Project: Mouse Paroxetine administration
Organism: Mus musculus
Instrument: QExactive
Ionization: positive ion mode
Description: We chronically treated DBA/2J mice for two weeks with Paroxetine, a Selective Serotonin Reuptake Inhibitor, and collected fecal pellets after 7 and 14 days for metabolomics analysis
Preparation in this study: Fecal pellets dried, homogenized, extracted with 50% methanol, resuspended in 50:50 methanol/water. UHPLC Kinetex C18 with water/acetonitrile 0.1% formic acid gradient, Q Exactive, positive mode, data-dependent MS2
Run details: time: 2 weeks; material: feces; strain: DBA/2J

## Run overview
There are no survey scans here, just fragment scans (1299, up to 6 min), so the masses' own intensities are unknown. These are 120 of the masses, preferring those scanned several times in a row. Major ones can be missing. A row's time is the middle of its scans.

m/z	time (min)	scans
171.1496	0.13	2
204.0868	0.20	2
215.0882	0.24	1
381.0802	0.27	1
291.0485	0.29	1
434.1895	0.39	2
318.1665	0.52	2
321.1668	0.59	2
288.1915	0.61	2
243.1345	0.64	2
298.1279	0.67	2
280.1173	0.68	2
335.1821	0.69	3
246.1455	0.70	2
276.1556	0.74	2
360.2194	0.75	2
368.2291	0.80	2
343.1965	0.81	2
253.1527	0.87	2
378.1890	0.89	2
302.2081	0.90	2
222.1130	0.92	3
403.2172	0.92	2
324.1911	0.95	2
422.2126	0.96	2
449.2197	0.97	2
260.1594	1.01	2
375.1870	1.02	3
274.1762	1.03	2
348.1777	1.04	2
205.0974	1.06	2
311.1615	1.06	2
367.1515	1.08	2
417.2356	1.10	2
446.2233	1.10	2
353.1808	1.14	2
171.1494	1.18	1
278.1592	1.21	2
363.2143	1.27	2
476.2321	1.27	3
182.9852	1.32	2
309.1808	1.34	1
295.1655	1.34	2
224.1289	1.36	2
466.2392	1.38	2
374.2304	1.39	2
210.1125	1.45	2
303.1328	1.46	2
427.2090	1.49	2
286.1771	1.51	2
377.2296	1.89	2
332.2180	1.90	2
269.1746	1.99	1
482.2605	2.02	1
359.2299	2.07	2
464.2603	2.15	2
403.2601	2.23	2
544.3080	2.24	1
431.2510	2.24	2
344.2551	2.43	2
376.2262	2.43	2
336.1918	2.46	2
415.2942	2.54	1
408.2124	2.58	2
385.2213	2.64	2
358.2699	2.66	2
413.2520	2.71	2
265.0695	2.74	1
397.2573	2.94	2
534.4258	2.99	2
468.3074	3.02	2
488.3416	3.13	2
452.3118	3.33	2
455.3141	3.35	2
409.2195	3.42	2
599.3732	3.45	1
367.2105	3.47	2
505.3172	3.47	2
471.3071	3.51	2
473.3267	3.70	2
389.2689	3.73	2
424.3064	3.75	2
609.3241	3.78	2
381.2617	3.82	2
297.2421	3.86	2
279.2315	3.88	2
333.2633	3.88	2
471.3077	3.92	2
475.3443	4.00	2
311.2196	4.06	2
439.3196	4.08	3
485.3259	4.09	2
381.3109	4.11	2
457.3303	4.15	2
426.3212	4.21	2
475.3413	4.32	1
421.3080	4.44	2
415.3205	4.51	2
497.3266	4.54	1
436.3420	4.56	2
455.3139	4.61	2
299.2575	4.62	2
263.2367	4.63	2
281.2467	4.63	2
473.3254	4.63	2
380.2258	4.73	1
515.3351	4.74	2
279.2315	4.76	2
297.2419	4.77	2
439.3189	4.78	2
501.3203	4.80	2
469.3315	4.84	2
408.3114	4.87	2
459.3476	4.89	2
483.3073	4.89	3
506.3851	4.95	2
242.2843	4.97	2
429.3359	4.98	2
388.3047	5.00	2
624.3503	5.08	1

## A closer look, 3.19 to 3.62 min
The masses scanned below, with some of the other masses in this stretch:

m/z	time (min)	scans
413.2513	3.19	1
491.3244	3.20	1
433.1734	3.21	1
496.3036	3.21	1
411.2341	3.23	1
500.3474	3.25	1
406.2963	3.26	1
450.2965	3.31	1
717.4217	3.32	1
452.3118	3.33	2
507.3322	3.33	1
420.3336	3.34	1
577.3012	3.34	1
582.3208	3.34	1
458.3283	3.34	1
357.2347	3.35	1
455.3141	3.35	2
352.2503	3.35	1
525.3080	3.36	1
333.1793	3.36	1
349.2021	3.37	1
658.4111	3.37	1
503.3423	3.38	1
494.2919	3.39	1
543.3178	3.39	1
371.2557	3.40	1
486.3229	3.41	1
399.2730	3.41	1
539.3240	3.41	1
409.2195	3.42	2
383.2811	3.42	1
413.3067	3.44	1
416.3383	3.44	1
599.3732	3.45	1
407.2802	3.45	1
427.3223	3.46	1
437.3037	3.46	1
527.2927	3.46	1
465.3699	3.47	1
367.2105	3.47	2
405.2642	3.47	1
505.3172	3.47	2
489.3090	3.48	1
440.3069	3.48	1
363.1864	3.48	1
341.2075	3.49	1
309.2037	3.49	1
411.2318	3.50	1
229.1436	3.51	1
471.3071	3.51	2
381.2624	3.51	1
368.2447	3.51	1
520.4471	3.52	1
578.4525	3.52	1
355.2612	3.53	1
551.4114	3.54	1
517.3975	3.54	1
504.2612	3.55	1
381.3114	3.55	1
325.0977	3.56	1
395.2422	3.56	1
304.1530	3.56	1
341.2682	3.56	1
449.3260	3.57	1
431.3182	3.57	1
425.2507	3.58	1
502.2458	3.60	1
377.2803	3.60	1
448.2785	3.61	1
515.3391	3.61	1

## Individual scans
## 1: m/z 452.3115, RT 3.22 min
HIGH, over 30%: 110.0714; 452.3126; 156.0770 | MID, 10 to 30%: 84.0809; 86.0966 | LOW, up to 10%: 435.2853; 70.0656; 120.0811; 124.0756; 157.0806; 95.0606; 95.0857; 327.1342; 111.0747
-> Ion C24H42N3O5+, likely [M+H]+ of C24H41N3O5; structure open.
Annotated peaks: 70.0656 = C4H8N+ | 84.0809 = C5H10N+ | 86.0966 = C5H12N+ | 95.0606 = C5H7N2+ | 95.0857 = C7H11+ | 110.0714 = C5H8N3+ | 124.0756 = C7H10NO+ | 156.0770 = C6H10N3O2+ | 435.2853 = C24H39N2O5+ loss of NH3 | 452.3126 = C24H42N3O5+ precursor
Ranked candidates for C24H41N3O5 [M+H]+: O=C(O)CCCCCCCCCCCCCCCCC(=O)NC(Cc1cnc[nH]1)C(=O)O (in silico) 0.07 | O=C(CCCCCCCC1OC1CCCCCCCCO)NC(Cc1cnc[nH]1)C(=O)O (in silico) 0.05 | other 0.88

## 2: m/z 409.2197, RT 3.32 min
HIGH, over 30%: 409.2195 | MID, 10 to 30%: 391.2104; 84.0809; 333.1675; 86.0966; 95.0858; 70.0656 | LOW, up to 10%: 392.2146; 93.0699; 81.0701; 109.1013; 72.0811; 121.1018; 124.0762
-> Neutral losses: H2O to 391.2104. Small ions: 124.0762 C7H10NO+, 121.1018 C9H13+, 109.1013 C8H13+, 95.0858 C7H11+, 93.0699 C7H9+, 86.0966 C5H12N+, 84.0809 C5H10N+, 81.0701 C6H9+, 72.0811 C4H10N+, 70.0656 C4H8N+. Candidate ion formulas, none certain: C17H33N2O9+ 0.10.

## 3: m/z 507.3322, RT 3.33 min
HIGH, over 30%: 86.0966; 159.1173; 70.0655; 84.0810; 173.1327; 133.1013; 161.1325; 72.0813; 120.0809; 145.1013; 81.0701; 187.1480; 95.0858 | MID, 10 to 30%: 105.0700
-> Small ions: 173.1327 C13H17+, 161.1325 C12H17+, 159.1173 C12H15+, 145.1013 C11H13+, 133.1013 C10H13+, 105.0700 C8H9+, 95.0858 C7H11+, 86.0966 C5H12N+, 84.0810 C5H10N+, 81.0701 C6H9+, 72.0813 C4H10N+, 70.0655 C4H8N+.

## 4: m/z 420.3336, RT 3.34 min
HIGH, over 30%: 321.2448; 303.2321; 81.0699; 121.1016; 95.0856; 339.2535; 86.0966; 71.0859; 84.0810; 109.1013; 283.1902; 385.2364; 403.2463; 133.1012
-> Ion formula probably C22H46NO6+. This spectrum alone may not be enough to confirm it.
Annotated peaks: 71.0859 = C5H11+ | 81.0699 = C6H9+ | 95.0856 = C7H11+ | 109.1013 = C8H13+ | 121.1016 = C9H13+ | 133.1012 = C10H13+ | 303.2321 = C20H31O2+ | 321.2448 = C20H33O3+ | 339.2535 = C20H35O4+

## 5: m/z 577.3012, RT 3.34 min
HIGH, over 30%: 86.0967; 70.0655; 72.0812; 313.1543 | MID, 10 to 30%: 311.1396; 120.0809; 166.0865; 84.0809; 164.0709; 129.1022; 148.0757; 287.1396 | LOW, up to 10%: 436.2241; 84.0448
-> Ion formula probably C27H41N6O8+. This spectrum alone may not be enough to confirm it.
Annotated peaks: 70.0655 = C4H8N+ | 72.0812 = C4H10N+ | 84.0448 = C4H6NO+ | 84.0809 = C5H10N+ | 86.0967 = C5H12N+ | 148.0757 = C9H10NO+ | 164.0709 = C9H10NO2+ | 166.0865 = C9H12NO2+ | 287.1396 = C16H19N2O3+ | 311.1396 = C18H19N2O3+ | 313.1543 = C18H21N2O3+ | 436.2241 = C25H30N3O4+

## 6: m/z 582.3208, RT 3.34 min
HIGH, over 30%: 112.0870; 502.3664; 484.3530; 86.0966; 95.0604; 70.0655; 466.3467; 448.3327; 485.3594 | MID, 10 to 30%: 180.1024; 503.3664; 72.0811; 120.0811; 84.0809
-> Neutral losses: SO3 to 502.3664. Small ions: 95.0604 C5H7N2+, 86.0966 C5H12N+, 84.0809 C5H10N+, 72.0811 C4H10N+, 70.0655 C4H8N+.

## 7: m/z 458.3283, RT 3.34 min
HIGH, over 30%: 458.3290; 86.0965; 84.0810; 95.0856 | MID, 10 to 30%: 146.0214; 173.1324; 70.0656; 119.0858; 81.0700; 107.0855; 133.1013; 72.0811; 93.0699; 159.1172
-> Ion formula probably C28H44NO4+.
Annotated peaks: 70.0656 = C4H8N+ | 72.0811 = C4H10N+ | 81.0700 = C6H9+ | 84.0810 = C5H10N+ | 86.0965 = C5H12N+ | 93.0699 = C7H9+ | 95.0856 = C7H11+ | 107.0855 = C8H11+ | 119.0858 = C9H11+ | 133.1013 = C10H13+ | 159.1172 = C12H15+ | 173.1324 = C13H17+ | 458.3290 = C28H44NO4+ precursor

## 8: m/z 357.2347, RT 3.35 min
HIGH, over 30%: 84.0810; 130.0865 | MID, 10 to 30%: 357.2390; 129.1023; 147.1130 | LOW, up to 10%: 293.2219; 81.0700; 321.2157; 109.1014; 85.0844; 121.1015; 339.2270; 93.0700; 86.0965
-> Small ions: 121.1015 C9H13+, 109.1014 C8H13+, 84.0810 C5H10N+, 81.0700 C6H9+.

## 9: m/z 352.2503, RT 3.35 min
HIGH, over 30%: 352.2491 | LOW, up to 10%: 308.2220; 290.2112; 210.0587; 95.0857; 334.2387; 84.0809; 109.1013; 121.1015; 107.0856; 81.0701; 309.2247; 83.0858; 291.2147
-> Ion formula probably C20H34NO4+.
Annotated peaks: 81.0701 = C6H9+ | 83.0858 = C6H11+ | 84.0809 = C5H10N+ | 95.0857 = C7H11+ | 107.0856 = C8H11+ | 109.1013 = C8H13+ | 121.1015 = C9H13+ | 290.2112 = C18H28NO2+ loss of C2H6O2 | 308.2220 = C18H30NO3+ loss of C2H4O | 334.2387 = C20H32NO3+ loss of H2O | 352.2491 = C20H34NO4+ precursor

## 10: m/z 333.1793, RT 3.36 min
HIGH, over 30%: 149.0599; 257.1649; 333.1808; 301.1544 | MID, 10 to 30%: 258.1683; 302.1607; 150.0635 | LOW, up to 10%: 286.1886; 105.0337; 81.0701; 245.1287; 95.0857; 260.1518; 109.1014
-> Ion formula probably C18H25N2O4+.
Annotated peaks: 81.0701 = C6H9+ | 95.0857 = C7H11+ | 105.0337 = C7H5O+ | 109.1014 = C8H13+ | 149.0599 = C9H9O2+ loss of C9H16N2O2 | 245.1287 = C14H17N2O2+ loss of C4H8O2 | 257.1649 = C16H21N2O+ loss of C2H4O3 | 301.1544 = C17H21N2O3+ loss of CH4O | 333.1808 = C18H25N2O4+ precursor

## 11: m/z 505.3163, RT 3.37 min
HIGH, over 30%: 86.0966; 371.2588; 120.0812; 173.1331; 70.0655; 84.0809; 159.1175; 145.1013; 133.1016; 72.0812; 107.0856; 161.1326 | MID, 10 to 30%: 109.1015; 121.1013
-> Small ions: 173.1331 C13H17+, 161.1326 C12H17+, 159.1175 C12H15+, 145.1013 C11H13+, 133.1016 C10H13+, 121.1013 C9H13+, 109.1015 C8H13+, 107.0856 C8H11+, 86.0966 C5H12N+, 84.0809 C5H10N+, 72.0812 C4H10N+, 70.0655 C4H8N+.

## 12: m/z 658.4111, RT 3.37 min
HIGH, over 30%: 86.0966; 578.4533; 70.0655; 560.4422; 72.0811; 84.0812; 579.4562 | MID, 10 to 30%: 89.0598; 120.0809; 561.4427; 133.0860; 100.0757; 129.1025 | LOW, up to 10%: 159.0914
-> Neutral losses: SO3 to 578.4533. Small ions: 159.0914 C10H11N2+, 89.0598 C4H9O2+, 86.0966 C5H12N+, 84.0812 C5H10N+, 72.0811 C4H10N+, 70.0655 C4H8N+.

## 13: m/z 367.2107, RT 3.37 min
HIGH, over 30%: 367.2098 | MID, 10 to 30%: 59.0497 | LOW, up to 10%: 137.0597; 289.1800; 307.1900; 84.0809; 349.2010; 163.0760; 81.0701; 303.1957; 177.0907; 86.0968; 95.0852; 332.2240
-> Neutral losses: H2O to 349.2010, C2H4O2 to 307.1900, CH2O2 + H2O to 303.1957. Small ions: 95.0852 C7H11+, 86.0968 C5H12N+, 84.0809 C5H10N+, 81.0701 C6H9+, 59.0497 C3H7O+.

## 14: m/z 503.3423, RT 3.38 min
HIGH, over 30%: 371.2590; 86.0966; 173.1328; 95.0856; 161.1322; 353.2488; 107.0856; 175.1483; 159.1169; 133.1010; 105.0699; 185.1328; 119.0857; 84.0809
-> Small ions: 173.1328 C13H17+, 161.1322 C12H17+, 159.1169 C12H15+, 133.1010 C10H13+, 119.0857 C9H11+, 107.0856 C8H11+, 105.0699 C8H9+, 95.0856 C7H11+, 86.0966 C5H12N+, 84.0809 C5H10N+. Candidate ion formulas, none certain: C36H43N2+ 0.08.

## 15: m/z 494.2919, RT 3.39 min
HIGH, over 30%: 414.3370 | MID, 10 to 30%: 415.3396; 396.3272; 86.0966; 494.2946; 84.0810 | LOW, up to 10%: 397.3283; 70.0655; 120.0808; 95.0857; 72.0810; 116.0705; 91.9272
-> Ion C27H44NO5S+, likely [M+H]+ of C27H43NO5S; structure open. A better scan would help confirm this.
Annotated peaks: 70.0655 = C4H8N+ | 84.0810 = C5H10N+ | 86.0966 = C5H12N+ | 396.3272 = C27H42NO+ loss of H2O4S | 414.3370 = C27H44NO2+ loss of SO3 | 494.2946 = C27H44NO5S+ precursor

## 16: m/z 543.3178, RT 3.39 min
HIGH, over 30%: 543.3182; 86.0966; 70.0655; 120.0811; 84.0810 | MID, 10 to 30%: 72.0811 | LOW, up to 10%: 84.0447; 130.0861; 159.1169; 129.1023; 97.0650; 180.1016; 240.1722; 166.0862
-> Ion formula probably C29H43N4O6+. Another ion of the same compound would help confirm this.
Annotated peaks: 70.0655 = C4H8N+ | 72.0811 = C4H10N+ | 84.0447 = C4H6NO+ | 84.0810 = C5H10N+ | 86.0966 = C5H12N+ | 97.0650 = C6H9O+ | 159.1169 = C12H15+ | 166.0862 = C9H12NO2+ | 180.1016 = C10H14NO2+ | 543.3182 = C29H43N4O6+ precursor

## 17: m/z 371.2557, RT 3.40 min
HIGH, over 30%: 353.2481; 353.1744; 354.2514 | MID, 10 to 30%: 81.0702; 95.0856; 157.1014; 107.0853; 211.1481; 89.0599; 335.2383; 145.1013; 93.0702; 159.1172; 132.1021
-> Small ions: 159.1172 C12H15+, 157.1014 C12H13+, 145.1013 C11H13+, 107.0853 C8H11+, 95.0856 C7H11+, 93.0702 C7H9+, 89.0599 C4H9O2+, 81.0702 C6H9+.

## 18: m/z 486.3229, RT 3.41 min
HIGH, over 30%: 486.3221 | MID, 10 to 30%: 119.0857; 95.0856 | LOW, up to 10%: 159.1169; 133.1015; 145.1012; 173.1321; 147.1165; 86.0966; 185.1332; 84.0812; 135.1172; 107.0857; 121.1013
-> Small ions: 173.1321 C13H17+, 159.1169 C12H15+, 147.1165 C11H15+, 145.1012 C11H13+, 135.1172 C10H15+, 133.1015 C10H13+, 121.1013 C9H13+, 119.0857 C9H11+, 107.0857 C8H11+, 95.0856 C7H11+, 86.0966 C5H12N+, 84.0812 C5H10N+. Candidate ion formulas, none certain: C29H44NO5+ 0.39.

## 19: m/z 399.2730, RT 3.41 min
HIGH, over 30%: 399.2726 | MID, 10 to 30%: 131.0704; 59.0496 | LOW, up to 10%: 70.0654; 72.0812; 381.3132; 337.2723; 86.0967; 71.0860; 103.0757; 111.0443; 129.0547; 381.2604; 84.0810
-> Small ions: 86.0967 C5H12N+, 84.0810 C5H10N+, 72.0812 C4H10N+, 71.0860 C5H11+, 70.0654 C4H8N+, 59.0496 C3H7O+.

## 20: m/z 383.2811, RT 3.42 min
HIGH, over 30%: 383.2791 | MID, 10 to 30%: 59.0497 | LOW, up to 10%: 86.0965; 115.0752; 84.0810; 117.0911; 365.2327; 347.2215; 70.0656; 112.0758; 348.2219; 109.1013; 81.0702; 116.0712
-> Small ions: 116.0712 C5H10NO2+, 109.1013 C8H13+, 86.0965 C5H12N+, 84.0810 C5H10N+, 81.0702 C6H9+, 70.0656 C4H8N+, 59.0497 C3H7O+.

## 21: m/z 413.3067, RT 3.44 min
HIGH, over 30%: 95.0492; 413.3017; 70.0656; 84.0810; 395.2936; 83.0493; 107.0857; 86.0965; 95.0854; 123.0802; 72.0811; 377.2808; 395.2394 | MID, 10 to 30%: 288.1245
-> Small ions: 107.0857 C8H11+, 95.0854 C7H11+, 86.0965 C5H12N+, 84.0810 C5H10N+, 72.0811 C4H10N+, 70.0656 C4H8N+.

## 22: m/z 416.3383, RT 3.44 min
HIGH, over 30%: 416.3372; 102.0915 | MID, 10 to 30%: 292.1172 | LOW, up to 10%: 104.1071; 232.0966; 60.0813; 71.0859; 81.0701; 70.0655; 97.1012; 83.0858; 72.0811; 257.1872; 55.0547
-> Ion formula probably C23H46NO5+. A better scan would help confirm this.
Annotated peaks: 55.0547 = C4H7+ | 60.0813 = C3H10N+ | 70.0655 = C4H8N+ | 71.0859 = C5H11+ | 72.0811 = C4H10N+ | 81.0701 = C6H9+ | 83.0858 = C6H11+ | 97.1012 = C7H13+ | 102.0915 = C5H12NO+ | 104.1071 = C5H14NO+ | 416.3372 = C23H46NO5+ precursor

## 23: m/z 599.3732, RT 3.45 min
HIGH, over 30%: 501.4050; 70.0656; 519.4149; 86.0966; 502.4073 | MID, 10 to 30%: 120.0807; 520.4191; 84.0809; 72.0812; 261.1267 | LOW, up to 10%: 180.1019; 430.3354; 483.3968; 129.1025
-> Ion C31H55N2O7S+, likely [M+H]+ of C31H54N2O7S; structure open.
Annotated peaks: 70.0656 = C4H8N+ | 72.0812 = C4H10N+ | 84.0809 = C5H10N+ | 86.0966 = C5H12N+ | 180.1019 = C10H14NO2+ | 430.3354 = C24H48NO3S+ loss of C7H7NO4 | 483.3968 = C28H55N2O2S+ loss of C3O5 | 501.4050 = C31H53N2O3+ loss of H2O4S | 519.4149 = C31H55N2O4+ loss of SO3

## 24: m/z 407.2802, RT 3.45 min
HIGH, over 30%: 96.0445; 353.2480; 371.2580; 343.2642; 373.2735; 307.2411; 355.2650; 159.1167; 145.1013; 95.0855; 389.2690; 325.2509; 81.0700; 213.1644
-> Neutral losses: H2O to 389.2690, 2 H2O to 371.2580, 3 H2O to 353.2480, CH2O2 + H2O to 343.2642. Small ions: 159.1167 C12H15+, 145.1013 C11H13+, 95.0855 C7H11+, 81.0700 C6H9+.

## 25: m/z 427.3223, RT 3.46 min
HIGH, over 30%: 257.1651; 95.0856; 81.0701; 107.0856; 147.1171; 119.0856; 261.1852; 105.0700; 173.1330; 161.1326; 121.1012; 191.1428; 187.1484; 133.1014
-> Small ions: 173.1330 C13H17+, 161.1326 C12H17+, 147.1171 C11H15+, 133.1014 C10H13+, 121.1012 C9H13+, 119.0856 C9H11+, 107.0856 C8H11+, 105.0700 C8H9+, 95.0856 C7H11+, 81.0701 C6H9+.

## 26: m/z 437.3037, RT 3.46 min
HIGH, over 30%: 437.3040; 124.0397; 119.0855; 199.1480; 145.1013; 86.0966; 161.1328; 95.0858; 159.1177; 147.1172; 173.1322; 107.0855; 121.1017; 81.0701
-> Small ions: 173.1322 C13H17+, 161.1328 C12H17+, 159.1177 C12H15+, 147.1172 C11H15+, 145.1013 C11H13+, 121.1017 C9H13+, 119.0855 C9H11+, 107.0855 C8H11+, 95.0858 C7H11+, 86.0966 C5H12N+, 81.0701 C6H9+.

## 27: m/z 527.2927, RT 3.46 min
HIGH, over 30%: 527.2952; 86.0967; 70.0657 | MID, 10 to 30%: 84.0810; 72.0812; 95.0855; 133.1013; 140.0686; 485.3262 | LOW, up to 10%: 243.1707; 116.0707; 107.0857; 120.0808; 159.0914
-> Small ions: 159.0914 C10H11N2+, 133.1013 C10H13+, 116.0707 C5H10NO2+, 107.0857 C8H11+, 95.0855 C7H11+, 86.0967 C5H12N+, 84.0810 C5H10N+, 72.0812 C4H10N+, 70.0657 C4H8N+.

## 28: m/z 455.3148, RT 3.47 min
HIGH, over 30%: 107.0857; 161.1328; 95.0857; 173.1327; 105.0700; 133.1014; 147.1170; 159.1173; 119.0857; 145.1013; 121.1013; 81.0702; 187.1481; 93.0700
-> Small ions: 173.1327 C13H17+, 161.1328 C12H17+, 159.1173 C12H15+, 147.1170 C11H15+, 145.1013 C11H13+, 133.1014 C10H13+, 121.1013 C9H13+, 119.0857 C9H11+, 107.0857 C8H11+, 105.0700 C8H9+, 95.0857 C7H11+, 93.0700 C7H9+, 81.0702 C6H9+.

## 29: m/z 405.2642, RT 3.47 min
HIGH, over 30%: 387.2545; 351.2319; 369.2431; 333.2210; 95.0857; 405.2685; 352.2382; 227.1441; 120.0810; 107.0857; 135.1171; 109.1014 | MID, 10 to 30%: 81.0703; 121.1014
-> Neutral losses: H2O to 387.2545, 2 H2O to 369.2431, 3 H2O to 351.2319. Small ions: 135.1171 C10H15+, 121.1014 C9H13+, 109.1014 C8H13+, 107.0857 C8H11+, 95.0857 C7H11+, 81.0703 C6H9+.

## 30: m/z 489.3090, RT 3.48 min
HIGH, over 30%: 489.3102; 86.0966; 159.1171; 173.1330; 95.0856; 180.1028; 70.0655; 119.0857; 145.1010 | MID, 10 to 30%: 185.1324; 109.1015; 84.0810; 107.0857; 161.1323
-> Ion C26H41N4O5+, likely [M+H]+ of C26H40N4O5; structure open. A better scan would help confirm this.
Annotated peaks: 70.0655 = C4H8N+ | 84.0810 = C5H10N+ | 86.0966 = C5H12N+ | 95.0856 = C7H11+ | 107.0857 = C8H11+ | 109.1015 = C8H13+ | 119.0857 = C9H11+ | 145.1010 = C11H13+ | 159.1171 = C12H15+ | 161.1323 = C12H17+ | 173.1330 = C13H17+ | 180.1028 = C10H14NO2+ | 185.1324 = C14H17+ | 489.3102 = C26H41N4O5+ precursor
Ranked candidates for C26H40N4O5 [M+H]+: CCC(C)C(N)C(=O)NC(Cc1ccccc1)C(=O)NC(C(=O)N1CCCC1C(=O)O)C(C)CC (in silico) 0.07 | CCC(C)C(N)C(=O)NC(Cc1ccccc1)C(=O)NC(CC(C)C)C(=O)N1CCCC1C(=O)O (in silico) 0.03 | other 0.90

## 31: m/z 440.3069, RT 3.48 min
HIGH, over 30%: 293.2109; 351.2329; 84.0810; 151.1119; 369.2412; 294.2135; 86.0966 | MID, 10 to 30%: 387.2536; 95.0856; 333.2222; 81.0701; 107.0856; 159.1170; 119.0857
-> Small ions: 159.1170 C12H15+, 119.0857 C9H11+, 107.0856 C8H11+, 95.0856 C7H11+, 86.0966 C5H12N+, 84.0810 C5H10N+, 81.0701 C6H9+.

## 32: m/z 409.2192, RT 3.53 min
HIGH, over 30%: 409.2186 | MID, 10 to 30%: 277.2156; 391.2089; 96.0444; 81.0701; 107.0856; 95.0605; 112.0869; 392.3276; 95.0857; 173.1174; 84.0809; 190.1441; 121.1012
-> Neutral losses: H2O to 391.2089. Small ions: 121.1012 C9H13+, 107.0856 C8H11+, 95.0857 C7H11+, 95.0605 C5H7N2+, 84.0809 C5H10N+, 81.0701 C6H9+. Candidate ion formulas, none certain: C18H29N6O5+ 0.31.

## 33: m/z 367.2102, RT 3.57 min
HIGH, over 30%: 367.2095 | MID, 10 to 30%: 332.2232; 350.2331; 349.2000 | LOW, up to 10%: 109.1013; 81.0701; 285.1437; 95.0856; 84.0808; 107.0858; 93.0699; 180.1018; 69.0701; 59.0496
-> Neutral losses: H2O to 349.2000. Small ions: 109.1013 C8H13+, 107.0858 C8H11+, 95.0856 C7H11+, 93.0699 C7H9+, 84.0808 C5H10N+, 81.0701 C6H9+, 69.0701 C5H9+, 59.0496 C3H7O+.

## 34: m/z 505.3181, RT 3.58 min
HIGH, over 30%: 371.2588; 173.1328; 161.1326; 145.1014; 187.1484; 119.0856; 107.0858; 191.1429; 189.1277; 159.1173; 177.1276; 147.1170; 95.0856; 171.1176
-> Small ions: 173.1328 C13H17+, 171.1176 C13H15+, 161.1326 C12H17+, 159.1173 C12H15+, 147.1170 C11H15+, 145.1014 C11H13+, 119.0856 C9H11+, 107.0858 C8H11+, 95.0856 C7H11+.

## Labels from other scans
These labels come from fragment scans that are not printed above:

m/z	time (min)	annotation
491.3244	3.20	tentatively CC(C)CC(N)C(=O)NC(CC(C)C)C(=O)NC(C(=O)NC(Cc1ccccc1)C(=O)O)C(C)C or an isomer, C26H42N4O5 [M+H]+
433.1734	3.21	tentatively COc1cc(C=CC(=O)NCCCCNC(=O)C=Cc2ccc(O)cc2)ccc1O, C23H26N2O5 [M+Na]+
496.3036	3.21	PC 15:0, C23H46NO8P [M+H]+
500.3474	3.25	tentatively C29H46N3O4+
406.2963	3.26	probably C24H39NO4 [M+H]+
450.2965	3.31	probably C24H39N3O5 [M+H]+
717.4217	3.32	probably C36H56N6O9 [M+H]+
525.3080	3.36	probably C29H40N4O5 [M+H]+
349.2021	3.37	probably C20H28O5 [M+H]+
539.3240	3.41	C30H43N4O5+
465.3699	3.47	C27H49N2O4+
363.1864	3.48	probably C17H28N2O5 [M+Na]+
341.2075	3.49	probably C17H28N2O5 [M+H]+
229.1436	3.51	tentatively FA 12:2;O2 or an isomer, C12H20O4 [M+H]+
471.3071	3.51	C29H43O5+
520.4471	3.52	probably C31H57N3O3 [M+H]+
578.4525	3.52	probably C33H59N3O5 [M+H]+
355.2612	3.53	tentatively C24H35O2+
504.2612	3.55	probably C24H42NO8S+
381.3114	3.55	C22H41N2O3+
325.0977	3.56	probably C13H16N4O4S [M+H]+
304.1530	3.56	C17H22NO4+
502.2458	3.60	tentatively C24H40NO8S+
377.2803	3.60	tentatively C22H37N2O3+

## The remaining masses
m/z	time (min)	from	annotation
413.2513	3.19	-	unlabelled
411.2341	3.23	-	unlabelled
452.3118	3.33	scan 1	probably C24H41N3O5 [M+H]+
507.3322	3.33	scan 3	unlabelled
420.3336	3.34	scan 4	tentatively C22H46NO6+
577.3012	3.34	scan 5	tentatively C27H41N6O8+
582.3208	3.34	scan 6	unlabelled
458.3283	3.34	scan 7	tentatively C28H44NO4+
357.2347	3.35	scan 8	unlabelled
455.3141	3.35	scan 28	unlabelled
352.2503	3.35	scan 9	tentatively C20H34NO4+
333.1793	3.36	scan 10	tentatively C18H25N2O4+
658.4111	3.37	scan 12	unlabelled
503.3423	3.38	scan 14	unlabelled
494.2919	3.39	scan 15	probably C27H43NO5S [M+H]+
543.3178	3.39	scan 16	tentatively C29H43N4O6+
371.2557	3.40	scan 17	unlabelled
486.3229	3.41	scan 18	unlabelled
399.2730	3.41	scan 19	unlabelled
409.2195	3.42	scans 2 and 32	unlabelled
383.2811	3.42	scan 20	unlabelled
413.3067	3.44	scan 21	unlabelled
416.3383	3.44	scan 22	tentatively C23H46NO5+
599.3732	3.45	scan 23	probably C31H54N2O7S [M+H]+
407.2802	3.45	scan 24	unlabelled
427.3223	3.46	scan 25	unlabelled
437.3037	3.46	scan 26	unlabelled
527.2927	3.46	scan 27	unlabelled
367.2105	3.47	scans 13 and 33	unlabelled
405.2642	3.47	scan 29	unlabelled
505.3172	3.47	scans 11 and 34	unlabelled
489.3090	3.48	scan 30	probably C26H40N4O5 [M+H]+
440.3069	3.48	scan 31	unlabelled
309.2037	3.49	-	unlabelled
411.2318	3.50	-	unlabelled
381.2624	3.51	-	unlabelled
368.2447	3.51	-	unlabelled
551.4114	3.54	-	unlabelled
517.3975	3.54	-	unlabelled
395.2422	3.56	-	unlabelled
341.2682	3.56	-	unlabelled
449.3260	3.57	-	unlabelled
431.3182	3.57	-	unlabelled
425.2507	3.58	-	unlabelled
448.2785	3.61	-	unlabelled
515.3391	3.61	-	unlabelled